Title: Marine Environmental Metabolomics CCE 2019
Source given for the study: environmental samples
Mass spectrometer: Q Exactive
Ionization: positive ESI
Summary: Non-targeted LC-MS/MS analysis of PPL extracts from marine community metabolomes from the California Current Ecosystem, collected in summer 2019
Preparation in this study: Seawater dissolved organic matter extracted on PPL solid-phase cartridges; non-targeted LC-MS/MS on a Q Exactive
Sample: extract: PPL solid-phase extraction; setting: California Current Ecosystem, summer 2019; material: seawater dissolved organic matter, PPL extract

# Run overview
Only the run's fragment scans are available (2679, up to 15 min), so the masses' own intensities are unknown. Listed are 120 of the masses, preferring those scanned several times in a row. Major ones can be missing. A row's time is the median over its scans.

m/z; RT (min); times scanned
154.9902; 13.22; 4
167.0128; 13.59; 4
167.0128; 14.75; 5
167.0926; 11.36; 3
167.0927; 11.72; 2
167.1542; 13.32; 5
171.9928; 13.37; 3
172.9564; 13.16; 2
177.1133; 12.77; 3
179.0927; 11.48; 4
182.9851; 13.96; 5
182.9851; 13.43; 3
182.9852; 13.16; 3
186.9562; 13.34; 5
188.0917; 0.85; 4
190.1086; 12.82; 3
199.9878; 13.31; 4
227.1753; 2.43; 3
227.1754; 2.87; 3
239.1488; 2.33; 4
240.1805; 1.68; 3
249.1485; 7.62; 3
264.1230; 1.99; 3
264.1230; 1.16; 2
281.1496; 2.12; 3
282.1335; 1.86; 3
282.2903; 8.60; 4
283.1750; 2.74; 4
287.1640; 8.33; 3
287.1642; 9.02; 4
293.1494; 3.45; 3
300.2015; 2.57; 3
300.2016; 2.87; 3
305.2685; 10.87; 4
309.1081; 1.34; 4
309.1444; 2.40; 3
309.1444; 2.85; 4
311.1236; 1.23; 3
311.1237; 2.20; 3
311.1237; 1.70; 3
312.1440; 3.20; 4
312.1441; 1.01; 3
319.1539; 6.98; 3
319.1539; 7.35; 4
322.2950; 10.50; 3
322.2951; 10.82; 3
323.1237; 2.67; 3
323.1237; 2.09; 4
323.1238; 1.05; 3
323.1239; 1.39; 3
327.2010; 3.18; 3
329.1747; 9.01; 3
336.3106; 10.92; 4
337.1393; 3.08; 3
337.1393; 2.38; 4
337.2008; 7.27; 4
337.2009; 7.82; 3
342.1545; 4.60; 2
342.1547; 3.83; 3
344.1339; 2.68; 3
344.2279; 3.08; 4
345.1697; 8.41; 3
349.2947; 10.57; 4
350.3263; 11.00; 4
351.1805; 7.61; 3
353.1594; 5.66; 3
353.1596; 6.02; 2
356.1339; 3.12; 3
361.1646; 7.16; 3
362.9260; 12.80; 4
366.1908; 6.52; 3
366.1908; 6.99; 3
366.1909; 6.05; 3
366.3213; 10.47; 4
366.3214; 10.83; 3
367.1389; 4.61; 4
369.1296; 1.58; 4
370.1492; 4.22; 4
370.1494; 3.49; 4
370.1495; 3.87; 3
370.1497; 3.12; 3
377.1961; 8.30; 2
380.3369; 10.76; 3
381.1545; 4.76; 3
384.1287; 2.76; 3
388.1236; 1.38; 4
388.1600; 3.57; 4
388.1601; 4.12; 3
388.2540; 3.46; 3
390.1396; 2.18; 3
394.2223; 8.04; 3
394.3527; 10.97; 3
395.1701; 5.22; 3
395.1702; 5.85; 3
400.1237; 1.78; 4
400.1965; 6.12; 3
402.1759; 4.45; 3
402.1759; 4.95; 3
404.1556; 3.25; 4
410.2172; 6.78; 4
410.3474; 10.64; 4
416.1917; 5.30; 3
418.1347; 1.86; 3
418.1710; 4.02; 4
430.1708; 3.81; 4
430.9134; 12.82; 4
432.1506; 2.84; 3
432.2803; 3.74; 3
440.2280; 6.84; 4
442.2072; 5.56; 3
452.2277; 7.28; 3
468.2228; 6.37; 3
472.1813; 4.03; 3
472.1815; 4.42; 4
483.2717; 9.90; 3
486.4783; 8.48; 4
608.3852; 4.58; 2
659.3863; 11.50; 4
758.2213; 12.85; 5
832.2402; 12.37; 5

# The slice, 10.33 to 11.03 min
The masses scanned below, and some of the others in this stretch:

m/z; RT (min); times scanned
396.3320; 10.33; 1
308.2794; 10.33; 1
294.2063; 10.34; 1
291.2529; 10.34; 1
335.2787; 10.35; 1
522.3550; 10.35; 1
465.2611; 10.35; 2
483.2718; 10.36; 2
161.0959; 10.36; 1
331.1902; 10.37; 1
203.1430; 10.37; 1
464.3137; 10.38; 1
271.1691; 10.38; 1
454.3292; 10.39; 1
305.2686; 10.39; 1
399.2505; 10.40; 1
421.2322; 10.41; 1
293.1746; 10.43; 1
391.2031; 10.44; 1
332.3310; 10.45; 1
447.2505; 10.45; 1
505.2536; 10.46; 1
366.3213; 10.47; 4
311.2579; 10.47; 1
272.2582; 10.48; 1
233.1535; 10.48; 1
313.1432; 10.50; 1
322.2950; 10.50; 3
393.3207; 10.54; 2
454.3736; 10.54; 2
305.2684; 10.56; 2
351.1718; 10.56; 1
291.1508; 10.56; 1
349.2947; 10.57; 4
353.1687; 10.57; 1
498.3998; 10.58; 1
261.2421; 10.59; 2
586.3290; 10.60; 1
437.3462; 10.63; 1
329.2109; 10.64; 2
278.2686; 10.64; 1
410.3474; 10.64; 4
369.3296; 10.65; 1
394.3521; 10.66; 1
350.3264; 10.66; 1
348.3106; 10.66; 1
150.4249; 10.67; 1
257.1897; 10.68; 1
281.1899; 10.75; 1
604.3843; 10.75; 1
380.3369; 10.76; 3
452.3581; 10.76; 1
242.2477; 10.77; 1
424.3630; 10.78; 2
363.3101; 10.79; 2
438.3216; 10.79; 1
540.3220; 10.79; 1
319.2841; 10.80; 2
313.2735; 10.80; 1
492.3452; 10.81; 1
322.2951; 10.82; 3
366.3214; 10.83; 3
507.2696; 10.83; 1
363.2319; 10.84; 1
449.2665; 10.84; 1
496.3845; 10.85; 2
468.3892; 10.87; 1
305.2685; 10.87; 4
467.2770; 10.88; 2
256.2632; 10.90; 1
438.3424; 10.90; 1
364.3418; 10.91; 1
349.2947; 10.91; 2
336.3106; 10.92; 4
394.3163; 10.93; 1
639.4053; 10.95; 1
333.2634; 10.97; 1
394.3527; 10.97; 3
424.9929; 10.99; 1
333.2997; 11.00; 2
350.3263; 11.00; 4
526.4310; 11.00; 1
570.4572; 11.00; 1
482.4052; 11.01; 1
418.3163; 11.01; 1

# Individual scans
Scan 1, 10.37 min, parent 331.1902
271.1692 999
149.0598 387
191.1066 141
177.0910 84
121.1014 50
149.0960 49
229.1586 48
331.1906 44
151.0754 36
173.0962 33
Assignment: Ion C20H27O4+, likely [M+H]+ of C20H26O4; structure open.

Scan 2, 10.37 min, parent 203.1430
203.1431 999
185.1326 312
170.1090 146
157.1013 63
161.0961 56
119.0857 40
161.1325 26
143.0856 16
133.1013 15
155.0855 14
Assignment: Ion C14H19O+, likely [M+H]+ of C14H18O; structure open.
Annotated peaks:
- 119.0857: C9H11+ (C5H8O lost)
- 133.1013: C10H13+ (C4H6O lost)
- 143.0856: C11H11+ (C3H8O lost)
- 155.0855: C12H11+
- 157.1013: C12H13+ (C2H6O lost)
- 161.0961: C11H13O+ (C3H6 lost)
- 161.1325: C12H17+ (C2H2O lost)
- 170.1090: C13H14+•
- 185.1326: C14H17+ (H2O lost)
- 203.1431: precursor

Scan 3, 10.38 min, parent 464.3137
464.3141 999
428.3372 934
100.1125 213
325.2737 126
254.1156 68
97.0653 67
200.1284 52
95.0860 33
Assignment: Ion formula probably C23H47NO6P+. This spectrum alone may not be enough to confirm it.

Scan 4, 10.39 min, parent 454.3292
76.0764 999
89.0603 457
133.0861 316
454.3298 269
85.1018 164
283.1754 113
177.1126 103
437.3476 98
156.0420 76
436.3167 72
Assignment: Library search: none. Formula candidates: C22H49NO6P+, score 0.88. The first would be C22H48NO6P as [M+H]+. Assuming C22H49NO6P+: assigned ions: 156.0420 C3H11NO4P+, 85.1018 C6H13+, 76.0764 C3H10NO+.

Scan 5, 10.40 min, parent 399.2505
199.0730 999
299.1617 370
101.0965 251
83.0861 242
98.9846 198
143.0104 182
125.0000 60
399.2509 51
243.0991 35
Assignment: Tri(butoxyethyl)phosphate, CCCCOCCOP(=O)(OCCOCCCC)OCCOCCCC; C18H39O7P, [M+H]+. No standard was run. Likely class: Organic phosphoric acids and derivatives.
Ranked candidates for C18H39O7P [M+H]+:
- Tri(butoxyethyl)phosphate, CCCCOCCOP(=O)(OCCOCCCC)OCCOCCCC: 0.90
- none of these: 0.10
Annotated peaks:
- 83.0861: C6H11+
- 98.9846: H4O4P+
- 101.0965: C6H13O+ (*CCOCCCC)
- 125.0000: C2H6O4P+
- 143.0104: C2H8O5P+
- 199.0730: C6H16O5P+
- 399.2509: precursor

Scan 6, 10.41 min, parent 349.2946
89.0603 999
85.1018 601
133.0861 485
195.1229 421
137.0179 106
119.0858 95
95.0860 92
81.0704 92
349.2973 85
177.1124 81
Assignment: [M+H]+ of C19H40O5; a weak lead is 2-[2-[2-(2-undecoxyethoxy)ethoxy]ethoxy]ethanol, CCCCCCCCCCCOCCOCCOCCOCCO or something close to it.
Annotated peaks:
- 81.0704: C6H9+
- 85.1018: C6H13+
- 95.0860: C7H11+
- 119.0858: C9H11+
- 195.1229: C8H19O5+
- 349.2973: precursor

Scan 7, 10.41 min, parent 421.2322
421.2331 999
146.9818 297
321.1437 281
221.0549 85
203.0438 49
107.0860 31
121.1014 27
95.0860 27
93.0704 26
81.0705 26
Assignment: Comes out with scan 5, and together they fit one molecule, C18H39O7P, as [M+H]+ there and [M+Na]+ here. That would make the ion C18H39NaO7P+.
Ranked candidates for C18H39O7P [M+Na]+:
- Tri(butoxyethyl)phosphate, CCCCOCCOP(=O)(OCCOCCCC)OCCOCCCC: 0.16
- none of these: 0.84
Annotated peaks:
- 81.0705: C6H9+
- 93.0704: C7H9+
- 95.0860: C7H11+
- 107.0860: C8H11+
- 121.1014: C9H13+
- 146.9818: C2H5NaO4P+
- 221.0549: C6H15NaO5P+
- 421.2331: precursor

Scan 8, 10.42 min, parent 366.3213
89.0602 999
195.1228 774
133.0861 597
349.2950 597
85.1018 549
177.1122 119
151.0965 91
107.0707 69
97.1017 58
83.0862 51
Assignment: [M+NH4]+ of C19H40O5; a weak lead is 2-[2-[2-(2-undecoxyethoxy)ethoxy]ethoxy]ethanol, CCCCCCCCCCCOCCOCCOCCOCCO or something close to it. Likely class: Organooxygen compounds.
Ranked candidates for C19H40O5 [M+NH4]+:
- 2-[2-[2-(2-undecoxyethoxy)ethoxy]ethoxy]ethanol, CCCCCCCCCCCOCCOCCOCCOCCO: 0.27
- none of these: 0.73
Annotated peaks:
- 83.0862: C6H11+
- 85.1018: C6H13+
- 97.1017: C7H13+
- 107.0707: C4H11O3+
- 151.0965: C6H15O4+
- 195.1228: C8H19O5+

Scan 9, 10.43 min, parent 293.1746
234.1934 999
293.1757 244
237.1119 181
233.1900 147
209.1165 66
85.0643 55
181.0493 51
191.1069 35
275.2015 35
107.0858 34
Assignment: Ion formula probably C17H25O4+. Some main peaks are unassigned, so the spectrum may be mixed.

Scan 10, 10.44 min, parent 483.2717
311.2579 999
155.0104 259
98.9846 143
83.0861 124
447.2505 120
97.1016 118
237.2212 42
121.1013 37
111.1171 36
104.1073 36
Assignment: The ion is C22H44O9P+.

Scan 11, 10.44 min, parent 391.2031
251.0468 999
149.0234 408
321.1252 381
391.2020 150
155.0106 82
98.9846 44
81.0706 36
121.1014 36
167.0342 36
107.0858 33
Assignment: Ion C22H32O4P+, likely [M+H]+ of C22H31O4P; structure open.
Ranked candidates for C22H31O4P [M+H]+:
- bis[4-(2-methylbutan-2-yl)phenyl] hydrogen phosphate, CCC(C)(C)c1ccc(OP(=O)(O)Oc2ccc(C(C)(C)CC)cc2)cc1: 0.11
- none of these: 0.89
Annotated peaks:
- 98.9846: H4O4P+
- 251.0468: C12H12O4P+
- 321.1252: C17H22O4P+ (C5H10 lost)
- 391.2020: precursor

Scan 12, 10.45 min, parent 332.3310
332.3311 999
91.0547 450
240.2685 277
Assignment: Benzyl-dimethyl-tetradecylammonium, CCCCCCCCCCCCCC[N+](C)(C)Cc1ccccc1 or a close isomer (C23H42N, [M]+).
Annotated peaks:
- 91.0547: C7H7+
- 240.2685: C16H34N+ (C7H8 lost)
- 332.3311: precursor

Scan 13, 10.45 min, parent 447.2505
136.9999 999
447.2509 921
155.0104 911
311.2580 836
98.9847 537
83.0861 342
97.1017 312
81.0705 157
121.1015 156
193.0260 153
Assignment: Ion formula probably C22H40O7P+. Likely class: Glycerophospholipids.
Annotated peaks:
- 81.0705: C6H9+
- 83.0861: C6H11+
- 97.1017: C7H13+
- 98.9847: H4O4P+
- 121.1015: C9H13+
- 136.9999: C3H6O4P+
- 155.0104: C3H8O5P+
- 193.0260: C6H10O5P+
- 447.2509: precursor

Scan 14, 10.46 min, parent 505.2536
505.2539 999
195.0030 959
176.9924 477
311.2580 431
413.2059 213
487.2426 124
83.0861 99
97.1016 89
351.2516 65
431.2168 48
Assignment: [M+Na]+ of LPG 16:1, C22H43O9P.
Annotated peaks:
- 83.0861: C6H11+
- 97.1016: C7H13+
- 176.9924: C3H7NaO5P+
- 195.0030: C3H9NaO6P+
- 351.2516: C19H36NaO4+
- 505.2539: precursor

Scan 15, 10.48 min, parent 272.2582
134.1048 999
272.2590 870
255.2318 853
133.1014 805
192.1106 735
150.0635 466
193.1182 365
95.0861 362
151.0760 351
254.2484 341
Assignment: The ion is C16H34NO2+.

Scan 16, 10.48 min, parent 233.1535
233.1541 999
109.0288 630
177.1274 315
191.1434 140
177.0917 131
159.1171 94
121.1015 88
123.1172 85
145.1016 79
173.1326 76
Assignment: The ion is C15H21O2+.
Annotated peaks:
- 109.0288: C6H5O2+
- 121.1015: C9H13+
- 123.1172: C9H15+
- 159.1171: C12H15+ (C3H6O2 lost)
- 173.1326: C13H17+ (C2H4O2 lost)
- 177.0917: C11H13O2+ (C4H8 lost)
- 177.1274: C12H17O+ (C3H4O lost)
- 191.1434: C13H19O+ (C2H2O lost)
- 233.1541: precursor

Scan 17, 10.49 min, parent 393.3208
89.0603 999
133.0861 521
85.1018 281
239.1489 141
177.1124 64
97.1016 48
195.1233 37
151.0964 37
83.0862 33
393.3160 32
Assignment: [M+H]+ of C21H44O6; a weak lead is 2-[2-[2-[2-(2-undecoxyethoxy)ethoxy]ethoxy]ethoxy]ethanol, CCCCCCCCCCCOCCOCCOCCOCCOCCO or something close to it.
Annotated peaks:
- 85.1018: C6H13+
- 97.1016: C7H13+
- 239.1489: C10H23O6+

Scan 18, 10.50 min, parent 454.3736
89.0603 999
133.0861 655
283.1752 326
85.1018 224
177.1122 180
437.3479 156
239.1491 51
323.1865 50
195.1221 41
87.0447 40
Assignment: [M+NH4]+ of C23H48O7; a weak lead is CCCCCCCCCCCOCCOCCOCCOCCOCCOCCO or something close to it. Likely class: Organooxygen compounds.
Annotated peaks:
- 85.1018: C6H13+
- 89.0603: C4H9O2+
- 133.0861: C6H13O3+
- 177.1122: C8H17O4+
- 239.1491: C10H23O6+
- 283.1752: C12H27O7+
- 437.3479: C23H49O7+ (NH3 lost)

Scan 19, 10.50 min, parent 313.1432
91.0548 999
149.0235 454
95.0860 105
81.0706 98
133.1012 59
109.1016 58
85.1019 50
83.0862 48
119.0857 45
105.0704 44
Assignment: [M+H]+ of C19H20O4; probably Benzyl butyl phthalate, CCCCOC(=O)c1ccccc1C(=O)OCc1ccccc1 or a near isomer.
Annotated peaks:
- 81.0706: C6H9+
- 83.0862: C6H11+
- 85.1019: C6H13+
- 91.0548: C7H7+
- 95.0860: C7H11+
- 105.0704: C8H9+
- 109.1016: C8H13+
- 119.0857: C9H11+
- 133.1012: C10H13+
- 149.0235: C8H5O3+

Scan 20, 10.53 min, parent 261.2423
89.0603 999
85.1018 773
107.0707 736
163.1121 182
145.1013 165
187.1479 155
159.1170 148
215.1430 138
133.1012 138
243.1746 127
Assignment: [M+H]+ of C15H32O3; a weak lead is 2-(2-undecoxyethoxy)ethanol, CCCCCCCCCCCOCCOCCO or something close to it.
Ranked candidates for C15H32O3 [M+H]+:
- 2-(2-undecoxyethoxy)ethanol, CCCCCCCCCCCOCCOCCO: 0.24
- none of these: 0.76
Annotated peaks:
- 85.1018: C6H13+
- 107.0707: C4H11O3+

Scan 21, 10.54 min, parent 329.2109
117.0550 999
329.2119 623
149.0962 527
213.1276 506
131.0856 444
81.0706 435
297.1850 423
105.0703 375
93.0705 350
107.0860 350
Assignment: The ion is C21H29O3+.
Annotated peaks:
- 81.0706: C6H9+
- 93.0705: C7H9+
- 105.0703: C8H9+
- 107.0860: C8H11+
- 117.0550: C5H9O3+
- 131.0856: C10H11+
- 149.0962: C10H13O+
- 213.1276: C15H17O+
- 297.1850: C20H25O2+ (CH4O lost)
- 329.2119: precursor

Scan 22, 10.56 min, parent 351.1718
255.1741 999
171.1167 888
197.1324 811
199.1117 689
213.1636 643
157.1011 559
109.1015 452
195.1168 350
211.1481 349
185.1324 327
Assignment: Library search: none. Formula: undetermined. Low-mass fragments fit 109.1015 C8H13+.

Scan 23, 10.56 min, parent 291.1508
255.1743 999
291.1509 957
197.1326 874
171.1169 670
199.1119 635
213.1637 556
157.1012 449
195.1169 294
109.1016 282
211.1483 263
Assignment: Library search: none. Formula: undetermined. Mass differences fit HCl to 255.1743. Low-mass fragments fit 109.1016 C8H13+.

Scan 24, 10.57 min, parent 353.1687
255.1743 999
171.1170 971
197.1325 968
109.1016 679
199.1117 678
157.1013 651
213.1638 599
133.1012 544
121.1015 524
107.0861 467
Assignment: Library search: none. Formula: undetermined. Low-mass fragments fit 171.1170 C13H15+, 157.1013 C12H13+, 133.1012 C10H13+, 121.1015 C9H13+, 109.1016 C8H13+, 107.0861 C8H11+.

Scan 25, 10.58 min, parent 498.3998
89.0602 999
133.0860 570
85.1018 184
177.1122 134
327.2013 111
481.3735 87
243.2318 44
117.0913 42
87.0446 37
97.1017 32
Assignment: [M+NH4]+ of C25H52O8; a weak lead is CCCCCCCCCCCOCCOCCOCCOCCOCCOCCOCCO or something close to it.
Annotated peaks:
- 85.1018: C6H13+
- 89.0602: C4H9O2+
- 117.0913: C6H13O2+
- 133.0860: C6H13O3+
- 177.1122: C8H17O4+
- 243.2318: C15H31O2+

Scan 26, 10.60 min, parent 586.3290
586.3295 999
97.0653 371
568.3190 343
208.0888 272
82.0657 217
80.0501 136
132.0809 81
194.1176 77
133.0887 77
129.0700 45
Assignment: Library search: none. Formula: undetermined. Low-mass fragments fit 132.0809 C9H10N+, 129.0700 C10H9+, 97.0653 C6H9O+, 82.0657 C5H8N+, 80.0501 C5H6N+.

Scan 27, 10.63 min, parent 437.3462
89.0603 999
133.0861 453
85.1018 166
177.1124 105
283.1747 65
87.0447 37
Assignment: Elutes with scan 18, and the two masses fit one molecule, C23H48O7, as [M+NH4]+ there and [M+H]+ here. [M+H]+ of C23H48O7; a weak lead is CCCCCCCCCCCOCCOCCOCCOCCOCCOCCO or something close to it.
Annotated peaks:
- 85.1018: C6H13+
- 89.0603: C4H9O2+
- 133.0861: C6H13O3+
- 177.1124: C8H17O4+

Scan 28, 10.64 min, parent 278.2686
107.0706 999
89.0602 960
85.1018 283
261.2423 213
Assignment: Elutes with scan 20, and together they fit one molecule, C15H32O3, as [M+H]+ there and [M+NH4]+ here. That would make the ion C15H36NO3+.
Ranked candidates for C15H32O3 [M+NH4]+:
- 2-(2-undecoxyethoxy)ethanol, CCCCCCCCCCCOCCOCCO: 0.40
- 2-[2-(9-methyldecoxy)ethoxy]ethanol, CC(C)CCCCCCCCOCCOCCO: 0.05
- none of these: 0.55
Annotated peaks:
- 85.1018: C6H13+
- 107.0706: C4H11O3+

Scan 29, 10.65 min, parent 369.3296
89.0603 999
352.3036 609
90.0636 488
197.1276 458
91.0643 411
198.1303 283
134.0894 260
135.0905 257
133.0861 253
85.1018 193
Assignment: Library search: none. Formula: undetermined. Mass differences fit NH3 to 352.3036. Low-mass fragments fit 133.0861 C6H13O3+, 89.0603 C4H9O2+, 85.1018 C6H13+. Commonly read as 133.0861 (polyethylene glycol unit), 89.0603 (polyethylene glycol unit), though other structures fit.

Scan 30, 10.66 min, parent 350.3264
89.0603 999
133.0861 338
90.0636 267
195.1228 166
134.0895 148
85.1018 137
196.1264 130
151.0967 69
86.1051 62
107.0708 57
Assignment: Ion C19H44NO4+, likely [M+NH4]+ of C19H40O4; structure open.
Ranked candidates for C19H40O4 [M+NH4]+:
- 2-[2-(2-tridecoxyethoxy)ethoxy]ethanol, CCCCCCCCCCCCCOCCOCCOCCO: 0.45
- none of these: 0.55
Annotated peaks:
- 85.1018: C6H13+
- 107.0708: C4H11O3+
- 151.0967: C6H15O4+

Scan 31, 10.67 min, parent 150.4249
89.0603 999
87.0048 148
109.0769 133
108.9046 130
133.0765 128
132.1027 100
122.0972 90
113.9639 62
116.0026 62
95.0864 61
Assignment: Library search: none. Formula: undetermined.

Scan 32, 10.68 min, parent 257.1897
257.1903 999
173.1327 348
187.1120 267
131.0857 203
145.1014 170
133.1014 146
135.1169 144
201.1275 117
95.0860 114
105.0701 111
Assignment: The ion is C18H25O+.
Annotated peaks:
- 95.0860: C7H11+
- 105.0701: C8H9+
- 131.0857: C10H11+
- 133.1014: C10H13+
- 135.1169: C10H15+
- 173.1327: C13H17+ (C5H8O lost)
- 187.1120: C13H15O+ (C5H10 lost)
- 201.1275: C14H17O+ (C4H8 lost)
- 257.1903: precursor

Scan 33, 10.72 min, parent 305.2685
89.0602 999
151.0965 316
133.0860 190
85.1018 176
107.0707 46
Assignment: The ion is C17H37O4+.
Annotated peaks:
- 85.1018: C6H13+
- 107.0707: C4H11O3+
- 151.0965: C6H15O4+

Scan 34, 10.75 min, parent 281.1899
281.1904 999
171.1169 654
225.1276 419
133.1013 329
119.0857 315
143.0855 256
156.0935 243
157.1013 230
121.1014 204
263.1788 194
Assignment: The ion is C20H25O+.
Annotated peaks:
- 119.0857: C9H11+
- 121.1014: C9H13+
- 133.1013: C10H13+
- 143.0855: C11H11+
- 156.0935: C12H12+•
- 157.1013: C12H13+
- 171.1169: C13H15+
- 225.1276: C16H17O+ (C4H8 lost)
- 281.1904: precursor

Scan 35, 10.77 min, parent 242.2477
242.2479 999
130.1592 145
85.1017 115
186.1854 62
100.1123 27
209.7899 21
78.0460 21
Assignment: Ion C15H32NO+, likely [M+H]+ of C15H31NO; structure open.
Annotated peaks:
- 85.1017: C6H13+
- 100.1123: C6H14N+
- 130.1592: C8H20N+
- 186.1854: C11H24NO+ (C4H8 lost)
- 242.2479: precursor

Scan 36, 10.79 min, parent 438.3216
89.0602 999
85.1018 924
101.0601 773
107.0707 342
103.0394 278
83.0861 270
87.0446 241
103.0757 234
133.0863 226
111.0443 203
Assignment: The ion is C25H44NO5+.
Annotated peaks:
- 83.0861: C6H11+
- 85.1018: C6H13+
- 87.0446: C4H7O2+
- 101.0601: C5H9O2+
- 103.0394: C4H7O3+
- 103.0757: C5H11O2+
- 107.0707: C4H11O3+
- 111.0443: C6H7O2+

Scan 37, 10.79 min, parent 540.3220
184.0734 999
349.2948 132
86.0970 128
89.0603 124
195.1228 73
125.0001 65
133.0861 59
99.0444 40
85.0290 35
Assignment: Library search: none. Formula: undetermined. Low-mass fragments fit 133.0861 C6H13O3+, 89.0603 C4H9O2+, 86.0970 C5H12N+.

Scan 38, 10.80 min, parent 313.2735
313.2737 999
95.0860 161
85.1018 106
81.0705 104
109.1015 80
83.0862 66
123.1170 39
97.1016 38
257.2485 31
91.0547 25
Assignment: The ion is C19H37O3+.
Annotated peaks:
- 81.0705: C6H9+
- 83.0862: C6H11+
- 85.1018: C6H13+
- 91.0547: C7H7+
- 95.0860: C7H11+
- 97.1016: C7H13+
- 109.1015: C8H13+
- 123.1170: C9H15+
- 257.2485: C16H33O2+ (C3H4O lost)
- 313.2737: precursor

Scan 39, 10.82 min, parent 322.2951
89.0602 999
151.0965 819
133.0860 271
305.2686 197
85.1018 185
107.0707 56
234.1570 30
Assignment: [M+NH4]+ of C17H36O4; a weak lead is 2-[2-(2-undecoxyethoxy)ethoxy]ethanol, CCCCCCCCCCCOCCOCCOCCO or something close to it.
Annotated peaks:
- 85.1018: C6H13+
- 107.0707: C4H11O3+
- 151.0965: C6H15O4+

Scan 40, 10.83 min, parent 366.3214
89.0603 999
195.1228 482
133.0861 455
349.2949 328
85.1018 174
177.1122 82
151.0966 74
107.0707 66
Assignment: Ion C19H44NO5+, likely [M+NH4]+ of C19H40O5; structure open.
Ranked candidates for C19H40O5 [M+NH4]+:
- 2-[2-[2-(2-undecoxyethoxy)ethoxy]ethoxy]ethanol, CCCCCCCCCCCOCCOCCOCCOCCO: 0.49
- none of these: 0.51
Annotated peaks:
- 85.1018: C6H13+
- 107.0707: C4H11O3+
- 151.0966: C6H15O4+
- 195.1228: C8H19O5+

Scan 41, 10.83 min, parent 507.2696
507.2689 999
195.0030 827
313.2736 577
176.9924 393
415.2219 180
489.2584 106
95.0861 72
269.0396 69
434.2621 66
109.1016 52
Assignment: [M+Na]+ of LPG 16:0, C22H45O9P.
Annotated peaks:
- 95.0861: C7H11+
- 109.1016: C8H13+
- 176.9924: C3H7NaO5P+
- 195.0030: C3H9NaO6P+
- 507.2689: precursor

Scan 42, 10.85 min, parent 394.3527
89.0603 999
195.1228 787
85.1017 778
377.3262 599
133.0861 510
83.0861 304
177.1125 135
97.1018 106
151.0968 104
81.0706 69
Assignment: Ion C21H48NO5+, likely [M+NH4]+ of C21H44O5; structure open.
Ranked candidates for C21H44O5 [M+NH4]+:
- 2-[2-[2-(2-tridecoxyethoxy)ethoxy]ethoxy]ethanol, CCCCCCCCCCCCCOCCOCCOCCOCCO: 0.27
- CCCCCCCCCCCCOCCCOCCOCCOCCO (in silico): 0.04
- none of these: 0.69
Annotated peaks:
- 81.0706: C6H9+
- 83.0861: C6H11+
- 85.1017: C6H13+
- 97.1018: C7H13+
- 151.0968: C6H15O4+
- 195.1228: C8H19O5+

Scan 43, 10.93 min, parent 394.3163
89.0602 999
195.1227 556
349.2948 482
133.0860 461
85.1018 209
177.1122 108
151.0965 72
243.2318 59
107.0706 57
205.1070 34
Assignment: Ion C20H44NO6+, likely [M+NH4]+ of C20H40O6; structure open. Likely class: Carboxylic acids and derivatives.
Ranked candidates for C20H40O6 [M+NH4]+:
- CCCCCCCCCCCOCCOCCOCCOCCOC=O (in silico): 0.11
- CCCCCCCCC=COCCOCCOCCOCCOCCO (in silico): 0.03
- none of these: 0.86
Annotated peaks:
- 85.1018: C6H13+
- 89.0602: C4H9O2+
- 107.0706: C4H11O3+
- 133.0860: C6H13O3+
- 151.0965: C6H15O4+
- 177.1122: C8H17O4+
- 195.1227: C8H19O5+
- 243.2318: C15H31O2+

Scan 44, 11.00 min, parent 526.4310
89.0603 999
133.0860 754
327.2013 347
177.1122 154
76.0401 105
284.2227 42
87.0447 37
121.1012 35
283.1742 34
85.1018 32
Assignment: Ion C27H60NO8+, likely [M+NH4]+ of C27H56O8; structure open.
Ranked candidates for C27H56O8 [M+NH4]+:
- CCCCCCCCCCCCCOCCOCCOCCOCCOCCOCCOCCO: 0.19
- CCCCCCCCCCCC(C)OCCOCCOCCOCCOCCOCCOCCO (in silico): 0.10
- none of these: 0.71
Annotated peaks:
- 284.2227: C16H30NO3+

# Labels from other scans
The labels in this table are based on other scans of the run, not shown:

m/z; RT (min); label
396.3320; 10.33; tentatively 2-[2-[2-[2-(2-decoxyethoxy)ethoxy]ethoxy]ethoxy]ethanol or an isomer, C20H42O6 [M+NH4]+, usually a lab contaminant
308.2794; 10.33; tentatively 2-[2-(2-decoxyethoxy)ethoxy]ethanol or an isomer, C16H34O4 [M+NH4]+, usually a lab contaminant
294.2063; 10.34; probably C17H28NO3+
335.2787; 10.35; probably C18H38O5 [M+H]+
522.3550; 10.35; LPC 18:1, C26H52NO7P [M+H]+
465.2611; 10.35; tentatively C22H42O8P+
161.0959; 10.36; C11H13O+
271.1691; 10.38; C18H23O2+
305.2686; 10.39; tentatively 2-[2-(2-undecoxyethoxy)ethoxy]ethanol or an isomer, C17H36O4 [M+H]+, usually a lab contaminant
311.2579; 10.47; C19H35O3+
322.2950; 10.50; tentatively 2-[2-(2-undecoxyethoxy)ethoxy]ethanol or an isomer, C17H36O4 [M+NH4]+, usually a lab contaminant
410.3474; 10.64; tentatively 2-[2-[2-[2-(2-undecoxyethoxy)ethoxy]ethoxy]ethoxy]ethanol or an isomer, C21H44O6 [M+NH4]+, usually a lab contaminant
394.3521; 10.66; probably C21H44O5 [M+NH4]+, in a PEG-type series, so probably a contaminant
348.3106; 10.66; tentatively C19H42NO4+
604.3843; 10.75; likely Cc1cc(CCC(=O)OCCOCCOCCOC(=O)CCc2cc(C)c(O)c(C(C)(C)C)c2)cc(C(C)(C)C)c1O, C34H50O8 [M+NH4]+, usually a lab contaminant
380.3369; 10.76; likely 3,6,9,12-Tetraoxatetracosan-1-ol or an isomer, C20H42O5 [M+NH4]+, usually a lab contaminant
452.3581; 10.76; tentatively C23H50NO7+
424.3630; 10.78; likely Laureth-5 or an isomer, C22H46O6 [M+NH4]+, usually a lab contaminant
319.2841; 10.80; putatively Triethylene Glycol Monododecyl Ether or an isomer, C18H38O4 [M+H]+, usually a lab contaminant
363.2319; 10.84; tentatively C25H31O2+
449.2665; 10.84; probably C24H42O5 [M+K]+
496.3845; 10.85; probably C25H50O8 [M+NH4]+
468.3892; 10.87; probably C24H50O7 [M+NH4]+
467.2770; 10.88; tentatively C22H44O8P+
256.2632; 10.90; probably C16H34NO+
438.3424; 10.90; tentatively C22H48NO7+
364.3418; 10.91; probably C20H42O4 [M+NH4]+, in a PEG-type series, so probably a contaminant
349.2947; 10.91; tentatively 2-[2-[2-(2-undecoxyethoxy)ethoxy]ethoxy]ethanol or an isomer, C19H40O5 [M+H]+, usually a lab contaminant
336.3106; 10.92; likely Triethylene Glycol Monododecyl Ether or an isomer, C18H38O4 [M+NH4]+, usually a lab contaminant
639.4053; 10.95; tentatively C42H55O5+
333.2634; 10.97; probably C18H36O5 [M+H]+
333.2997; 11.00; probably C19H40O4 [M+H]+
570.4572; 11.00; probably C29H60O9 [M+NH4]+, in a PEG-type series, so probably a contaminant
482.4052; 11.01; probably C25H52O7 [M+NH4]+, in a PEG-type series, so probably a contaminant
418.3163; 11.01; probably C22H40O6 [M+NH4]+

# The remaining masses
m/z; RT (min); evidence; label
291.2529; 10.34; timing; probably [M+H]+ of the molecule that gives 308.2794 (tentatively 2-[2-(2-decoxyethoxy)ethoxy]ethanol or an isomer), usually a lab contaminant
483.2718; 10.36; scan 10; probably C22H44O9P+
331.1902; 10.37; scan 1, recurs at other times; probably C20H26O4 [M+H]+ (perhaps background, or a peak's tail)
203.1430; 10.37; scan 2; probably C14H18O [M+H]+
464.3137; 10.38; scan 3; tentatively C23H47NO6P+
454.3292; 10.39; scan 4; unknown
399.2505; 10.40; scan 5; Tri(butoxyethyl)phosphate, C18H39O7P [M+H]+, usually a lab contaminant
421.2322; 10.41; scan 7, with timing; probably [M+Na]+ of the molecule that gives 399.2505 (Tri(butoxyethyl)phosphate), usually a lab contaminant
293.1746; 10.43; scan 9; tentatively C17H25O4+ (the spectrum may be mixed)
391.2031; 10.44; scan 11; probably C22H31O4P [M+H]+
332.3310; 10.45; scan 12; Benzyl-dimethyl-tetradecylammonium or an isomer, C23H42N [M]+, usually a lab contaminant
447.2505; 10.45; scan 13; tentatively C22H40O7P+
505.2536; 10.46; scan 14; LPG 16:1, C22H43O9P [M+Na]+
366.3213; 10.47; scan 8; tentatively 2-[2-[2-(2-undecoxyethoxy)ethoxy]ethoxy]ethanol or an isomer, C19H40O5 [M+NH4]+, usually a lab contaminant
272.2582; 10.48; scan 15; probably C16H34NO2+
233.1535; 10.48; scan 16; C15H21O2+
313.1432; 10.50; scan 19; likely Benzyl butyl phthalate or an isomer, C19H20O4 [M+H]+, usually a lab contaminant
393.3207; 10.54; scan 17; tentatively 2-[2-[2-[2-(2-undecoxyethoxy)ethoxy]ethoxy]ethoxy]ethanol or an isomer, C21H44O6 [M+H]+, usually a lab contaminant
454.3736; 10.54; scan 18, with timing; probably [M+NH4]+ of the molecule that gives 437.3462 (tentatively CCCCCCCCCCCOCCOCCOCCOCCOCCOCCO or an isomer), usually a lab contaminant
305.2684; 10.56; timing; probably [M+H]+ of the molecule that gives 322.2950 (tentatively 2-[2-(2-undecoxyethoxy)ethoxy]ethanol or an isomer), usually a lab contaminant
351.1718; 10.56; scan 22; unknown
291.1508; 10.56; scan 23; unknown
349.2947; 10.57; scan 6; tentatively 2-[2-[2-(2-undecoxyethoxy)ethoxy]ethoxy]ethanol or an isomer, C19H40O5 [M+H]+, usually a lab contaminant
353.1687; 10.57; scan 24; unknown
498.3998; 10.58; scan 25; tentatively CCCCCCCCCCCOCCOCCOCCOCCOCCOCCOCCO or an isomer, C25H52O8 [M+NH4]+, usually a lab contaminant
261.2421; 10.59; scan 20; tentatively 2-(2-undecoxyethoxy)ethanol or an isomer, C15H32O3 [M+H]+, usually a lab contaminant
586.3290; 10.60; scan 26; unknown
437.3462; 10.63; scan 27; tentatively CCCCCCCCCCCOCCOCCOCCOCCOCCOCCO or an isomer, C23H48O7 [M+H]+, usually a lab contaminant
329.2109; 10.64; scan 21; C21H29O3+
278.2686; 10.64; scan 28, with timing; probably [M+NH4]+ of the molecule that gives 261.2421 (tentatively 2-(2-undecoxyethoxy)ethanol or an isomer), usually a lab contaminant
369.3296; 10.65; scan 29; unknown
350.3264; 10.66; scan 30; probably C19H40O4 [M+NH4]+, in a PEG-type series, so probably a contaminant
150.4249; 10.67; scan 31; unknown
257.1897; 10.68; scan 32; C18H25O+
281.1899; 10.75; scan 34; C20H25O+
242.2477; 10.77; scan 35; probably C15H31NO [M+H]+
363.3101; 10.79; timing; probably [M+H]+ of the molecule that gives 380.3369 (likely 3,6,9,12-Tetraoxatetracosan-1-ol or an isomer), usually a lab contaminant
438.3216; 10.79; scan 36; C25H44NO5+
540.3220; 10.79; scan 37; unknown
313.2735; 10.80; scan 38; C19H37O3+
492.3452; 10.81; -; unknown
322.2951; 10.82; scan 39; tentatively 2-[2-(2-undecoxyethoxy)ethoxy]ethanol or an isomer, C17H36O4 [M+NH4]+, usually a lab contaminant
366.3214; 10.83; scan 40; probably C19H40O5 [M+NH4]+, in a PEG-type series, so probably a contaminant
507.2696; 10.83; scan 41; LPG 16:0, C22H45O9P [M+Na]+
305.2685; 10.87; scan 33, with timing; probably [M+H]+ of the molecule that gives 322.2951 (tentatively 2-[2-(2-undecoxyethoxy)ethoxy]ethanol or an isomer), usually a lab contaminant
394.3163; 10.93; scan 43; probably C20H40O6 [M+NH4]+
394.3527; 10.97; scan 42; probably C21H44O5 [M+NH4]+, in a PEG-type series, so probably a contaminant
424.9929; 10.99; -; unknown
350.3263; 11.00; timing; probably [M+NH4]+ of the molecule that gives 333.2997 (C19H40O4)
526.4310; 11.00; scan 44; probably C27H56O8 [M+NH4]+, in a PEG-type series, so probably a contaminant

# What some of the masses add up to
- At 10.33 min, 2 masses probably come from one molecule, tentatively 2-[2-(2-decoxyethoxy)ethoxy]ethanol or an isomer (C16H34O4), usually a lab contaminant: 308.2794 [M+NH4]+ and 291.2529 [M+H]+.
- At 10.40 min, 2 masses probably come from one molecule, Tri(butoxyethyl)phosphate (C18H39O7P), usually a lab contaminant: 399.2505 [M+H]+ and 421.2322 [M+Na]+.
- At 10.50 min, 2 masses probably come from one molecule, tentatively 2-[2-(2-undecoxyethoxy)ethoxy]ethanol or an isomer (C17H36O4), usually a lab contaminant: 322.2950 [M+NH4]+ and 305.2684 [M+H]+.
- At 10.59 min, 2 masses probably come from one molecule, tentatively 2-(2-undecoxyethoxy)ethanol or an isomer (C15H32O3), usually a lab contaminant: 261.2421 [M+H]+ and 278.2686 [M+NH4]+.
- At 10.63 min, 2 masses probably come from one molecule, tentatively CCCCCCCCCCCOCCOCCOCCOCCOCCOCCO or an isomer (C23H48O7), usually a lab contaminant: 437.3462 [M+H]+ and 454.3736 [M+NH4]+.
- At 10.76 min, 2 masses probably come from one molecule, likely 3,6,9,12-Tetraoxatetracosan-1-ol or an isomer (C20H42O5), usually a lab contaminant: 380.3369 [M+NH4]+ and 363.3101 [M+H]+.
- At 10.82 min, 2 masses probably come from one molecule, tentatively 2-[2-(2-undecoxyethoxy)ethoxy]ethanol or an isomer (C17H36O4), usually a lab contaminant: 322.2951 [M+NH4]+ and 305.2685 [M+H]+.
- At 11.00 min, 2 masses probably come from one molecule, C19H40O4: 333.2997 [M+H]+ and 350.3263 [M+NH4]+.